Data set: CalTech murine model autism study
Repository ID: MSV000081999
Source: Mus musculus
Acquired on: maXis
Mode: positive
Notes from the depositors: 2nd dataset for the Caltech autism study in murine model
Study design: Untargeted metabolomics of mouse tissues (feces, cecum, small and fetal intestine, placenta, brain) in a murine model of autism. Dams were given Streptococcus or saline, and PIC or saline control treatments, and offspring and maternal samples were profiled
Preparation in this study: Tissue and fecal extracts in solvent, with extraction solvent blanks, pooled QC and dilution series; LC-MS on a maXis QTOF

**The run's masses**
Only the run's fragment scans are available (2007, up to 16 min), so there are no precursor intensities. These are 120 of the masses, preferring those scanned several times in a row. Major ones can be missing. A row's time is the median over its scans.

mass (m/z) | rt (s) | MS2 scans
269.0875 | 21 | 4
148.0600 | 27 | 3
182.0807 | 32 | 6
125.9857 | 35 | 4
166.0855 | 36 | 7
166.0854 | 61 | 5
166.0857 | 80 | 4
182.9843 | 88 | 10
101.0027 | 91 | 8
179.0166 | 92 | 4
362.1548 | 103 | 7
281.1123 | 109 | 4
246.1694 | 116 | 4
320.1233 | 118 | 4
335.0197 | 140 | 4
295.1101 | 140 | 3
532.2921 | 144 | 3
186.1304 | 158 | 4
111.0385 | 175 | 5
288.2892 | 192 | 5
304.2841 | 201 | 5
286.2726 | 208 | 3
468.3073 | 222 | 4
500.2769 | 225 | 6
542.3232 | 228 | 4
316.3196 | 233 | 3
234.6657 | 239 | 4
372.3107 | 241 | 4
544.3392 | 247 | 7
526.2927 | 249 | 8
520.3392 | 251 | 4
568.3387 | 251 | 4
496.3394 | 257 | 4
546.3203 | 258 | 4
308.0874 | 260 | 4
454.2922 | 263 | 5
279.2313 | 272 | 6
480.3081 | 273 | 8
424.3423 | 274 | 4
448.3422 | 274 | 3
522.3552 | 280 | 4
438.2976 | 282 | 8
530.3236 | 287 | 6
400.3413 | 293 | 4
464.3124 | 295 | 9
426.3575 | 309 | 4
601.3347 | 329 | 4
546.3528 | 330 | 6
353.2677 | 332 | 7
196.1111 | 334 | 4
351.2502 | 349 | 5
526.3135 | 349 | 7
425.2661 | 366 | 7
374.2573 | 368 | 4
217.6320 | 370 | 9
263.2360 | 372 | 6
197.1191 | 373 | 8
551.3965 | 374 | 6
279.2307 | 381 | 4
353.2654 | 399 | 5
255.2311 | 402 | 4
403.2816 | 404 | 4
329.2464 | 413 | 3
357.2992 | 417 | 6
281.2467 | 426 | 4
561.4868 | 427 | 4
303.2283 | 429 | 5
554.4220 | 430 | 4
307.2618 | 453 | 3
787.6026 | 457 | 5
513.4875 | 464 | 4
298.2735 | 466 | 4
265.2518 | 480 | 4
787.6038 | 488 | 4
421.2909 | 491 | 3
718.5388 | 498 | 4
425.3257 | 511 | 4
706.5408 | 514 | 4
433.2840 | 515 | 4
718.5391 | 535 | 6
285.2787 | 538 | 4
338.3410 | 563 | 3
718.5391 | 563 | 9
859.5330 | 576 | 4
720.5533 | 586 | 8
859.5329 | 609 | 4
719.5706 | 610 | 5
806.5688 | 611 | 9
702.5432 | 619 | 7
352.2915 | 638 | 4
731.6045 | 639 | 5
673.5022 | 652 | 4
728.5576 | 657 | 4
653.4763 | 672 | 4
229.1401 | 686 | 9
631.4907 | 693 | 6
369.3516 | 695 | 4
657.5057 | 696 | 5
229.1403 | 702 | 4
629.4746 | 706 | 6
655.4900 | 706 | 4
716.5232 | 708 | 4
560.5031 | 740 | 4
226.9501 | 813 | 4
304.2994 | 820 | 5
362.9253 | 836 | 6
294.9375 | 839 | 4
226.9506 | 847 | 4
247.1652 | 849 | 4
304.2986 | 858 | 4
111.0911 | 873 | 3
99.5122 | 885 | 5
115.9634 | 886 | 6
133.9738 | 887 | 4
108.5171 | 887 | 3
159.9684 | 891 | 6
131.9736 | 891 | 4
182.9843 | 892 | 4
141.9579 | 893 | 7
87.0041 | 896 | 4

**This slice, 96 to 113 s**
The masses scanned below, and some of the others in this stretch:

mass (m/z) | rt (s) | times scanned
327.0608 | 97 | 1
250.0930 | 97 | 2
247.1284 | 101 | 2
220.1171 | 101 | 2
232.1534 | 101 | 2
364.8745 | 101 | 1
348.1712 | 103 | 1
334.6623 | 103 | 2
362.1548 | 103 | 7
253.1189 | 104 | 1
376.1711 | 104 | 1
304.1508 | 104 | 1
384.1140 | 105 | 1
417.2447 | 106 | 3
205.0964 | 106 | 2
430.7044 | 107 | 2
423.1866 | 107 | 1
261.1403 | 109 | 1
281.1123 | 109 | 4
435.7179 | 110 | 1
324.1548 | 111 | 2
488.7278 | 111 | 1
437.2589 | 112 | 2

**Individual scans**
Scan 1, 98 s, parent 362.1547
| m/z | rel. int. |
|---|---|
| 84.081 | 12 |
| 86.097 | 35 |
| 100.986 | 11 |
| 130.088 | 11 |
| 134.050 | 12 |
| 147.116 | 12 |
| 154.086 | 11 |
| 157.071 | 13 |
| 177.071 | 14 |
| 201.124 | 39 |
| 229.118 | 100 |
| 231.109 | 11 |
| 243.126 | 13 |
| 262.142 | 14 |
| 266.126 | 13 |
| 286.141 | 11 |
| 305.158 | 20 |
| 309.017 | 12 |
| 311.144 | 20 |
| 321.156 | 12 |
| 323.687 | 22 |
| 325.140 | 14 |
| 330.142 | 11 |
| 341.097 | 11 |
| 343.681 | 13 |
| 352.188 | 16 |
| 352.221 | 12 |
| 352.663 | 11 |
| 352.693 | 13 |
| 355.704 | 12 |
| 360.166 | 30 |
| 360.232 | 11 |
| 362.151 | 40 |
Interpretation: Ion formula probably C14H24N3O8+. This scan alone may not settle the call.

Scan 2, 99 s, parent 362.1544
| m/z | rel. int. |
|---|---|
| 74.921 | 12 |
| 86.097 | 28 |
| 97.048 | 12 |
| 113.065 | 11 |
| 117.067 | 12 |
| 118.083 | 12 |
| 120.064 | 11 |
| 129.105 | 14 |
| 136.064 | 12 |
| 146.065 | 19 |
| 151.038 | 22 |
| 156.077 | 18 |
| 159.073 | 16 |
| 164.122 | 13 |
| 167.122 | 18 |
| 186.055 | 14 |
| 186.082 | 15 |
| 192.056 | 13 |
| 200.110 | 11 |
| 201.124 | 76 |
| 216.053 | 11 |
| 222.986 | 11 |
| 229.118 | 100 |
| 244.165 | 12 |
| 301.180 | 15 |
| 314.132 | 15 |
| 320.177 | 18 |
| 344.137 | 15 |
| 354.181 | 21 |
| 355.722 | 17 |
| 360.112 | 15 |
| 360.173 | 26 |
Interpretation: Fragments with one fitting formula: 120.064 C4H10NO3+, 86.097 C5H12N+.

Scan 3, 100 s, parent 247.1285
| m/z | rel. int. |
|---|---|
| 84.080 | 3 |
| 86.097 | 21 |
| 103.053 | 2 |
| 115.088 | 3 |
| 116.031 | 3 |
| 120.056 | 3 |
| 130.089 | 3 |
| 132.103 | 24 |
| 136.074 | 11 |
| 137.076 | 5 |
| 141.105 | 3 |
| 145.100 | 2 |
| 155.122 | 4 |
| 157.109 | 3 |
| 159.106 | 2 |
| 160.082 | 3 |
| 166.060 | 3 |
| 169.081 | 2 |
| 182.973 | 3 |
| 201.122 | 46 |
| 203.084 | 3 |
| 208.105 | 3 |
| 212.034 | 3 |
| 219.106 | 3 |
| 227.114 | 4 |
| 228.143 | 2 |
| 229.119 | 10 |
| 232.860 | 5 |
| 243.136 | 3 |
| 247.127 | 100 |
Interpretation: Ion formula probably C10H19N2O5+. (p = 0.86). Likely class: Carboxylic acids and derivatives. This scan alone may not settle the call.
Structure candidates for C10H18N2O5 [M+H]+, most likely first: Asp-Ile, CCC(C)C(NC(=O)C(N)CC(=O)O)C(=O)O: 16% | aspartylleucine, CC(C)CC(NC(=O)C(N)CC(=O)O)C(=O)O: 5% | beta-Aspartylleucine, CC(C)CC(NC(=O)CC(N)C(=O)O)C(=O)O: 4% | beta-Asp-Ile, CCC(C)C(NC(=O)CC(N)C(=O)O)C(=O)O: 3% | something else: 72%
Peaks: 247.127 C10H19N2O5+ precursor | 229.119 C10H17N2O4+ loss of H2O | 201.122 C9H17N2O3+ loss of CH2O2 | 169.081 C4H13N2O5+ loss of C6H6 | 132.103 C6H14NO2+ | 103.053 C8H7+ | 86.097 C5H12N+ | 84.080 C5H10N+

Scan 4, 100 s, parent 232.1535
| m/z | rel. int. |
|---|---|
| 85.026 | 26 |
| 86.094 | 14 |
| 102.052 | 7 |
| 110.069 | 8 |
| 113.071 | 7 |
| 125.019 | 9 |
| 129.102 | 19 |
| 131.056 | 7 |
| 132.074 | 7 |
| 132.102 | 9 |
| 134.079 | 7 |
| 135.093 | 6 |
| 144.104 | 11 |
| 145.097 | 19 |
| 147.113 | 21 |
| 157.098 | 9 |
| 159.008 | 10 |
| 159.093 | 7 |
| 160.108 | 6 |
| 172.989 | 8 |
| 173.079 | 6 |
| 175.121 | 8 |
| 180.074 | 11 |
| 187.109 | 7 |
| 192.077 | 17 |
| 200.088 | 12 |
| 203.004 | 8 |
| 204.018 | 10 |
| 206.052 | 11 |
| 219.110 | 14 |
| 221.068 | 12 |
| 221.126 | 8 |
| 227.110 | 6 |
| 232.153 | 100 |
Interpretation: Ion formula probably C11H22NO4+. This scan alone may not settle the call. Some main peaks are unassigned, so the spectrum may be mixed.

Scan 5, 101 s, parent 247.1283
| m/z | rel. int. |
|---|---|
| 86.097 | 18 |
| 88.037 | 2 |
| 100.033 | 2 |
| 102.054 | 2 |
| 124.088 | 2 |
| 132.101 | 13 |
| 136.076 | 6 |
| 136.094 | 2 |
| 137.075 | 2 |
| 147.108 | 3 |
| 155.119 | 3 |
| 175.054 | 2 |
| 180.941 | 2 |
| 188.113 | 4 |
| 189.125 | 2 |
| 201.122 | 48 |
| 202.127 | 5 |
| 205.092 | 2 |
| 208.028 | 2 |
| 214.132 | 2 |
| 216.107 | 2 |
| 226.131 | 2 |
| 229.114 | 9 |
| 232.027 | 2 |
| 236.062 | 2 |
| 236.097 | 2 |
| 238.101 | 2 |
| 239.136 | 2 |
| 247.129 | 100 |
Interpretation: Likely formula C10H18N2O5 ([M+H]+, ion C10H19N2O5+). (p = 0.71). Likely class: Carboxylic acids and derivatives. This scan alone may not settle the call.
Structure candidates for C10H18N2O5 [M+H]+, most likely first: Asp-Ile, CCC(C)C(NC(=O)C(N)CC(=O)O)C(=O)O: 16% | aspartylleucine, CC(C)CC(NC(=O)C(N)CC(=O)O)C(=O)O: 5% | beta-Aspartylleucine, CC(C)CC(NC(=O)CC(N)C(=O)O)C(=O)O: 4% | beta-Asp-Ile, CCC(C)C(NC(=O)CC(N)C(=O)O)C(=O)O: 3% | something else: 72%
Peaks: 247.129 C10H19N2O5+ precursor | 201.122 C9H17N2O3+ loss of CH2O2 | 136.076 C8H10NO+ | 132.101 C6H14NO2+ | 102.054 C4H8NO2+ | 86.097 C5H12N+

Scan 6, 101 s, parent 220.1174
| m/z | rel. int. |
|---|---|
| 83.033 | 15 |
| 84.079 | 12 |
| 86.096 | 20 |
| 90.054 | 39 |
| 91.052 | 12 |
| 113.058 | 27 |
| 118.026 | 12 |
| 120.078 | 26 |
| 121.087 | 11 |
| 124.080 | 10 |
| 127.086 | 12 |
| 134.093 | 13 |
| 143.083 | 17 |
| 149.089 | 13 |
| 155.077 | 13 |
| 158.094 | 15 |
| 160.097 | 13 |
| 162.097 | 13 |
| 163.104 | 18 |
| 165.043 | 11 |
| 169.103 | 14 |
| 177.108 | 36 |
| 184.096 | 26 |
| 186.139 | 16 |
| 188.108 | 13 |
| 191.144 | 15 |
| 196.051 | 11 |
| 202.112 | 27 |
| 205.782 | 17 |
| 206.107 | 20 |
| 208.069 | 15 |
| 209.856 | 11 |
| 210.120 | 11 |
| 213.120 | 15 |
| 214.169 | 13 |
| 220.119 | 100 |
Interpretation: Likely formula C9H17NO5 ([M+H]+, ion C9H18NO5+).

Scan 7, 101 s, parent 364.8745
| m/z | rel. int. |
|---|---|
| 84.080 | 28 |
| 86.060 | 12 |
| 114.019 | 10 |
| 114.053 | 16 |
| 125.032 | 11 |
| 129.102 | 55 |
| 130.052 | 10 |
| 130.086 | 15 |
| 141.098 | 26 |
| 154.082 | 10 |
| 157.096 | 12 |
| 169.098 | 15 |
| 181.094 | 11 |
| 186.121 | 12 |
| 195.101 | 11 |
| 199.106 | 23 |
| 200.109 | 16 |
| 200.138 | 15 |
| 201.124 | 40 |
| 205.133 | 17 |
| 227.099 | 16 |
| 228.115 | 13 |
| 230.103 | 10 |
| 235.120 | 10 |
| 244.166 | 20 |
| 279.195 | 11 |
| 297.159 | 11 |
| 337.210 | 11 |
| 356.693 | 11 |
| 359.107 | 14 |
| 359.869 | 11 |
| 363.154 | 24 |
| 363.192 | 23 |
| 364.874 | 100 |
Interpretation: Fragments with one fitting formula: 114.019 C4H4NO3+, 86.060 C4H8NO+, 84.080 C5H10N+.

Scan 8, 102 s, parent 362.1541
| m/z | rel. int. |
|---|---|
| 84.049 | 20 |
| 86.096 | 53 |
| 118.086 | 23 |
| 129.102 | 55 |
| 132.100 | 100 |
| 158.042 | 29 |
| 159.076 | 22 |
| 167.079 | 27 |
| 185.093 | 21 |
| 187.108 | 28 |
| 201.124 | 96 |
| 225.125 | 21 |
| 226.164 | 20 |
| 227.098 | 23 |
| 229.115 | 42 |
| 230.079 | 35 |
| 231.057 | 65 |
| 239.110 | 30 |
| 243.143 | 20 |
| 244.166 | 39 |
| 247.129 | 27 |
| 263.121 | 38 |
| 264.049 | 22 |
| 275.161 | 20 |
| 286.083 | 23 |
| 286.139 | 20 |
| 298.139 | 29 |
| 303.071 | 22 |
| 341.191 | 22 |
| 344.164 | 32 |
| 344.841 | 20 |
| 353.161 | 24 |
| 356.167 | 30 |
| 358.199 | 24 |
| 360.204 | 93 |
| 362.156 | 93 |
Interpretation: Ion formula probably C14H24N3O8+. This scan alone may not settle the call. (p = 0.76).
Peaks: 362.156 C14H24N3O8+ precursor | 298.139 C13H20N3O5+ loss of CH2O2 + H2O | 286.139 C12H20N3O5+ loss of C2H4O3 | 275.161 C12H23N2O5+ loss of C2HNO3 | 263.121 C10H19N2O6+ loss of C4H5NO2 | 247.129 C10H19N2O5+ | 244.166 C11H22N3O3+ | 230.079 C13H12NO3+ | 201.124 C9H17N2O3+ | 187.108 C8H15N2O3+ | 185.093 C8H13N2O3+ | 159.076 C6H11N2O3+ | 129.102 C6H13N2O+ | 118.086 C5H12NO2+ | 86.096 C5H12N+

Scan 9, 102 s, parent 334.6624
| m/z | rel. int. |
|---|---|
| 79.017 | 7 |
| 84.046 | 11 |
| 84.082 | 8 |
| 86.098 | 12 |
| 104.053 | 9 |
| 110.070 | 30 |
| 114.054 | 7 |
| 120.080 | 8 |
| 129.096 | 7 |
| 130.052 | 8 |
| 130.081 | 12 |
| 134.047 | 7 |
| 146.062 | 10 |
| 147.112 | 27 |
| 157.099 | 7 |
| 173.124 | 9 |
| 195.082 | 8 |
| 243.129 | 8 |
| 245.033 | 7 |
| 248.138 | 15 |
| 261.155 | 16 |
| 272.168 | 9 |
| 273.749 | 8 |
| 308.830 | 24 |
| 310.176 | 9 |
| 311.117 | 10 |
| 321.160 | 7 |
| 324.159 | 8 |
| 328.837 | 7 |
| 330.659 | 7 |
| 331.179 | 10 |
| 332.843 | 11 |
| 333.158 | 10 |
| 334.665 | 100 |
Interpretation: Fragments with one fitting formula: 84.082 C5H10N+, 79.017 C5H3O+.

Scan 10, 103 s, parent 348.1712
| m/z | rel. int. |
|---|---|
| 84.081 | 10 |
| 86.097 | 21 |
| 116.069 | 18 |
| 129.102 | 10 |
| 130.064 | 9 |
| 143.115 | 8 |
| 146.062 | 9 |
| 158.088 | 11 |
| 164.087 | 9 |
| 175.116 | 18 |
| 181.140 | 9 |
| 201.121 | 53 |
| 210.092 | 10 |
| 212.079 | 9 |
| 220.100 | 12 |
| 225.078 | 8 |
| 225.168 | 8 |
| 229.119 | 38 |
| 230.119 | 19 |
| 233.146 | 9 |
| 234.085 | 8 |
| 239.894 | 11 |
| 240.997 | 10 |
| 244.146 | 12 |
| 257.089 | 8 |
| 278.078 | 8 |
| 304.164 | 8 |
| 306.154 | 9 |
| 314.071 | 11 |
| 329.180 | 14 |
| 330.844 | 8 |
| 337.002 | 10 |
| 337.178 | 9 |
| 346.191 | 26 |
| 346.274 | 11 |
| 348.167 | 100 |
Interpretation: Fragments with one fitting formula: 86.097 C5H12N+, 84.081 C5H10N+.

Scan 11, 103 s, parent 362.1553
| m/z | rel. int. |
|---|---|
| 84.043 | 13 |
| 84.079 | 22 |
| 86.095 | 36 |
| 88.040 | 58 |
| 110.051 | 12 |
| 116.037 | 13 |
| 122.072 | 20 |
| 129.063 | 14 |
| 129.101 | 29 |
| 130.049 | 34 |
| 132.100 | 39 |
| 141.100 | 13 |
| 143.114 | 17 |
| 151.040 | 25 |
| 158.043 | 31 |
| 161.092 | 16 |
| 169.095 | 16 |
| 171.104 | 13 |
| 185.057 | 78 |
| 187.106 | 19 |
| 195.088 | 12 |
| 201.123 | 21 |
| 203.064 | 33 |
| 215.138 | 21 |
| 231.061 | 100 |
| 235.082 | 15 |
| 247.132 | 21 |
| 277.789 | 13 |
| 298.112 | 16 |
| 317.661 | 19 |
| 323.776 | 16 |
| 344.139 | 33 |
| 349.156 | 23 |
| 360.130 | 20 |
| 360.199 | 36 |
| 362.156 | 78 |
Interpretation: Ion formula probably C14H24N3O8+. This scan alone may not settle the call. (p = 0.79).
Structure candidates for C14H23N3O8 [M+H]+, most likely first: Asp-Asp-Ile, CCC(C)C(NC(=O)C(CC(=O)O)NC(=O)C(N)CC(=O)O)C(=O)O: 10% | Asp-Asp-Leu, CC(C)CC(NC(=O)C(CC(=O)O)NC(=O)C(N)CC(=O)O)C(=O)O: 10% | CCC(C)C(NC(=O)C(CC(C(=O)O)C(=O)O)NC(=O)CN)C(=O)O (in silico): 3% | something else: 77%
Peaks: 362.156 C14H24N3O8+ precursor | 235.082 C9H15O7+ | 231.061 C8H11N2O6+ | 215.138 C10H19N2O3+ | 201.123 C9H17N2O3+ | 187.106 C8H15N2O3+ | 185.057 C7H9N2O4+ | 161.092 C6H13N2O3+ | 158.043 C6H8NO4+ | 151.040 C8H7O3+ | 130.049 C5H8NO3+ | 129.101 C6H13N2O+ | 122.072 C6H8N3+ | 88.040 C3H6NO2+ | 86.095 C5H12N+ | 84.043 C4H6NO+

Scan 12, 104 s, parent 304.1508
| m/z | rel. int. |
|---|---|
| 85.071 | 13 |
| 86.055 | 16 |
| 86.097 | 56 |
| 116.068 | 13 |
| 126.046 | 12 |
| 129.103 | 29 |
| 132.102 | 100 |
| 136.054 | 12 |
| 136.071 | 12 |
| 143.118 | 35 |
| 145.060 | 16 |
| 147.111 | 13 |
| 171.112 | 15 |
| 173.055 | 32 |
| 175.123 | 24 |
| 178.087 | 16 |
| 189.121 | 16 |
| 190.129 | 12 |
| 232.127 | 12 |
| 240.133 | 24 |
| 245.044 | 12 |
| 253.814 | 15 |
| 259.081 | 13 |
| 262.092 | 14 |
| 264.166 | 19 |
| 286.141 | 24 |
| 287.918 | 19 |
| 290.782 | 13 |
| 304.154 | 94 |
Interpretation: Tentative formulas, best first: C12H22N3O6+ 0.50. The first would be C12H21N3O6 as [M+H]+. Assuming C12H22N3O6+: fragment formulas: 286.141 C12H20N3O5+, 240.133 C11H18N3O3+, 232.127 C9H18N3O4+, 175.123 C11H15N2+, 173.055 C6H9N2O4+, 171.112 C8H15N2O2+, 147.111 C6H15N2O2+, 145.060 C5H9N2O3+, 143.118 C7H15N2O+, 136.071 C3H10N3O3+, 132.102 C6H14NO2+, 129.103 C6H13N2O+, 86.097 C5H12N+. Mass differences fit H2O to 286.141, CH2O2 + H2O to 240.133.

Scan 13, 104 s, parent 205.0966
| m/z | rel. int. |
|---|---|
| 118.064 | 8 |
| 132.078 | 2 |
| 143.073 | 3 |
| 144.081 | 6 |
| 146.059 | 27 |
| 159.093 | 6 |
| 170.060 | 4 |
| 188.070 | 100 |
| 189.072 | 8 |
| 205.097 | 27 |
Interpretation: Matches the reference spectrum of Tryptophan. Formula C11H12N2O2, ion [M+H]+, structure NC(Cc1c[nH]c2ccccc12)C(=O)O. Ambiguous: O=C(O)CNCc1c[nH]c2ccccc12 fits too.
Peaks: 205.097 C11H13N2O2+ precursor | 188.070 C11H10NO2+ loss of NH3 | 170.060 C11H8NO+ loss of H2O + NH3 | 146.059 C9H8NO+ loss of C2H5NO | 144.081 C10H10N+ loss of CH3NO2 | 118.064 C8H8N+ loss of C3H5NO2

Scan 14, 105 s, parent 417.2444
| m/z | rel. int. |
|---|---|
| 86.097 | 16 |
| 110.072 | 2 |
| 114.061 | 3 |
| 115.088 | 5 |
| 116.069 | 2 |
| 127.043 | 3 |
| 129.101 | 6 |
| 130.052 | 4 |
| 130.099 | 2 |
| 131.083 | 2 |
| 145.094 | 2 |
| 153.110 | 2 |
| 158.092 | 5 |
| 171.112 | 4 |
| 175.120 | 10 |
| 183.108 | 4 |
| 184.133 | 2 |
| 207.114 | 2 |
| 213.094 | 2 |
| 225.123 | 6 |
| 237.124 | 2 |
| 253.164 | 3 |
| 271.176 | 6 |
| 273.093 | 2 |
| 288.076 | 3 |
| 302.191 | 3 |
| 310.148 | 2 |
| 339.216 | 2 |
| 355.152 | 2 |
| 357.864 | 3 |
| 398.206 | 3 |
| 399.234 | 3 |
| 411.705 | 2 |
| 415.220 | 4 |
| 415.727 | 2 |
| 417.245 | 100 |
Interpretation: The ion is C17H33N6O6+. (p = 0.93).
Structure candidates for C17H32N6O6 [M+H]+, most likely first: CC(C)CC(NC(=O)CCC(N)C(=O)O)C(=O)NC(CCCN=C(N)N)C(=O)O: 8% | glutamylisoleucylarginine, CCC(C)C(NC(=O)C(N)CCC(=O)O)C(=O)NC(CCCN=C(N)N)C(=O)O: 5% | isoleucylglutamylarginine, CCC(C)C(N)C(=O)NC(CCC(=O)O)C(=O)NC(CCCN=C(N)N)C(=O)O: 4% | something else: 83%
Peaks: 417.245 C17H33N6O6+ precursor | 399.234 C17H31N6O5+ loss of H2O | 339.216 C15H27N6O3+ loss of C2H6O3 | 273.093 C8H13N6O5+ | 271.176 C12H23N4O3+ | 237.124 C12H17N2O3+ | 225.123 C11H17N2O3+ | 207.114 C11H15N2O2+ | 184.133 C10H18NO2+ | 183.108 C4H15N4O4+ | 171.112 C8H15N2O2+ | 158.092 C6H12N3O2+ | 129.101 C6H13N2O+ | 110.072 C5H8N3+ | 86.097 C5H12N+

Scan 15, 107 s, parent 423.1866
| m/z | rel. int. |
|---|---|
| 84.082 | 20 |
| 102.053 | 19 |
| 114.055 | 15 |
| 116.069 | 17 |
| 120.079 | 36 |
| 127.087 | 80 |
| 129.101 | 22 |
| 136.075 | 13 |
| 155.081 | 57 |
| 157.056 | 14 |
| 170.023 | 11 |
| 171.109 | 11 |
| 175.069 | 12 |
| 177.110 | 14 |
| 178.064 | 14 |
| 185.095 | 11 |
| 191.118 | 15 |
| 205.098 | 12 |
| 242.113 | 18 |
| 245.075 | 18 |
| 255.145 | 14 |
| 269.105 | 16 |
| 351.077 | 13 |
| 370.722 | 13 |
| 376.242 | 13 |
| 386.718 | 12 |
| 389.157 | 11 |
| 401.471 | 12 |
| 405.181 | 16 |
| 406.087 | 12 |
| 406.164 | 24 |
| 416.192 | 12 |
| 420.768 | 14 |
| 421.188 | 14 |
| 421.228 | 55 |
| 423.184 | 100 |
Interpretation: Fragments with one fitting formula: 127.087 C6H11N2O+, 114.055 C5H8NO2+, 84.082 C5H10N+.

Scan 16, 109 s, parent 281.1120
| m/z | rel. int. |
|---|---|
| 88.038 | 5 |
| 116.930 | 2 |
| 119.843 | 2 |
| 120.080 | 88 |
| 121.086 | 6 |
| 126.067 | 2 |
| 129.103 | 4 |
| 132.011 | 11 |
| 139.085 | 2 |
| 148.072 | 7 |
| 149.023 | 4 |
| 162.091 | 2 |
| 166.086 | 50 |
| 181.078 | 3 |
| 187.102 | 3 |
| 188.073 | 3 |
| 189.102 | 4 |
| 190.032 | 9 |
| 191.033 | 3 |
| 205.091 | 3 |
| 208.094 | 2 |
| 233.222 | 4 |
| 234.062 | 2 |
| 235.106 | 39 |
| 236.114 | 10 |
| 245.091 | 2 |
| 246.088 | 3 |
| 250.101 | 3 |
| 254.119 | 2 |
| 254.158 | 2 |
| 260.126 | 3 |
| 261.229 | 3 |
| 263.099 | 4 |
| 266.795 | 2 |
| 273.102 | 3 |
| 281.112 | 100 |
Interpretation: Likely Asp-Phe, NC(CC(=O)O)C(=O)NC(Cc1ccccc1)C(=O)O or a close isomer (C13H16N2O5, [M+H]+). (p = 0.80).
Peaks: 281.112 C13H17N2O5+ precursor | 235.106 C12H15N2O3+ loss of CH2O2 | 189.102 C11H13N2O+ loss of C2H4O4 | 166.086 C9H12NO2+ | 149.023 C8H5O3+ | 129.103 C6H13N2O+ | 120.080 C8H10N+

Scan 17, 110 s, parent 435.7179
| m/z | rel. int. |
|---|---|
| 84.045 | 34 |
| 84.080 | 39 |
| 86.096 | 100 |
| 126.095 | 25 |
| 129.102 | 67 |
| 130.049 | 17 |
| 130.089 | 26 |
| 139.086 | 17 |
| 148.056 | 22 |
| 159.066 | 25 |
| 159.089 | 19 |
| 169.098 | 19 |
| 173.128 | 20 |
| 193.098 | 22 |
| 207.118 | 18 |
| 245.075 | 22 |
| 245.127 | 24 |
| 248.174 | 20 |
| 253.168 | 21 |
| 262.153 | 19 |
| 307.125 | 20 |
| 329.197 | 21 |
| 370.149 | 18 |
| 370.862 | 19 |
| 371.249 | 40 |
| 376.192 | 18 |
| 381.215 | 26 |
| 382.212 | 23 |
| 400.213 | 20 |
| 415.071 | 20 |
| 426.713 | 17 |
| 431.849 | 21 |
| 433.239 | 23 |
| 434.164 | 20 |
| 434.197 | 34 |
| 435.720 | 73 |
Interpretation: Fragments with one fitting formula: 86.096 C5H12N+, 84.080 C5H10N+, 84.045 C4H6NO+.

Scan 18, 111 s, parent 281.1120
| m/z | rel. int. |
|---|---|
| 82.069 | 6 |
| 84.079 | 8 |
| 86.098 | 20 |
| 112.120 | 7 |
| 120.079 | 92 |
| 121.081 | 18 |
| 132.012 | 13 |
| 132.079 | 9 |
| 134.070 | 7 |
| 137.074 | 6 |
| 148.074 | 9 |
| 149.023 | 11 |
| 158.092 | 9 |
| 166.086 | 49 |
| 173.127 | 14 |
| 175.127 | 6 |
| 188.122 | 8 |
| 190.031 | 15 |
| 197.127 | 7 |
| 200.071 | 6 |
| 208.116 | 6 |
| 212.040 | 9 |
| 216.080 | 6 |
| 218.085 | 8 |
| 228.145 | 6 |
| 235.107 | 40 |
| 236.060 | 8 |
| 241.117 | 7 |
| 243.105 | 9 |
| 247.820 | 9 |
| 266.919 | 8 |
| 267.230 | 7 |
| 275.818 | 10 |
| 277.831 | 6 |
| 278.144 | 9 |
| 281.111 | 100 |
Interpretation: Likely formula C13H16N2O5 ([M+H]+, ion C13H17N2O5+). (p = 0.96).
Structure candidates for C13H16N2O5 [M+H]+, most likely first: beta-aspartyl-phenylalanine, NC(CC(=O)NC(Cc1ccccc1)C(=O)O)C(=O)O: 31% | Asp-Phe, NC(CC(=O)O)C(=O)NC(Cc1ccccc1)C(=O)O: 21% | H-phe-asp-oh, NC(Cc1ccccc1)C(=O)NC(CC(=O)O)C(=O)O: 12% | something else: 36%
Peaks: 281.111 C13H17N2O5+ precursor | 235.107 C12H15N2O3+ loss of CH2O2 | 200.071 C12H10NO2+ | 197.127 C10H17N2O2+ loss of C3O3 | 166.086 C9H12NO2+ | 149.023 C8H5O3+ | 120.079 C8H10N+

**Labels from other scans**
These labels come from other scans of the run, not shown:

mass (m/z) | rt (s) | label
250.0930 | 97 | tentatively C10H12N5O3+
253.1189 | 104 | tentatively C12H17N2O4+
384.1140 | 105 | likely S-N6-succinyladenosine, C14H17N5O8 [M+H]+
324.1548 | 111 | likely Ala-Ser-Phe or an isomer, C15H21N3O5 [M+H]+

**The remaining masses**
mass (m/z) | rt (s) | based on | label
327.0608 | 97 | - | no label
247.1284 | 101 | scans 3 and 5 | probably C10H18N2O5 [M+H]+
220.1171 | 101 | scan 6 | probably C9H17NO5 [M+H]+
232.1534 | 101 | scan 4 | tentatively C11H22NO4+ (the spectrum may be mixed)
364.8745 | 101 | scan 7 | no label
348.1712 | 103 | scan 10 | no label
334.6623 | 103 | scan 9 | no label
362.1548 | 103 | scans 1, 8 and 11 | tentatively C14H24N3O8+
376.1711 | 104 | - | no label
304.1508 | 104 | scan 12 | no label
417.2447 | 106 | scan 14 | C17H33N6O6+
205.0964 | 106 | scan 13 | putatively Tryptophan or an isomer, C11H12N2O2 [M+H]+
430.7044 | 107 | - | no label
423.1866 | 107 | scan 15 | no label
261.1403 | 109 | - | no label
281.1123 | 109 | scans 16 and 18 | likely Asp-Phe or an isomer, C13H16N2O5 [M+H]+
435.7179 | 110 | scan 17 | no label
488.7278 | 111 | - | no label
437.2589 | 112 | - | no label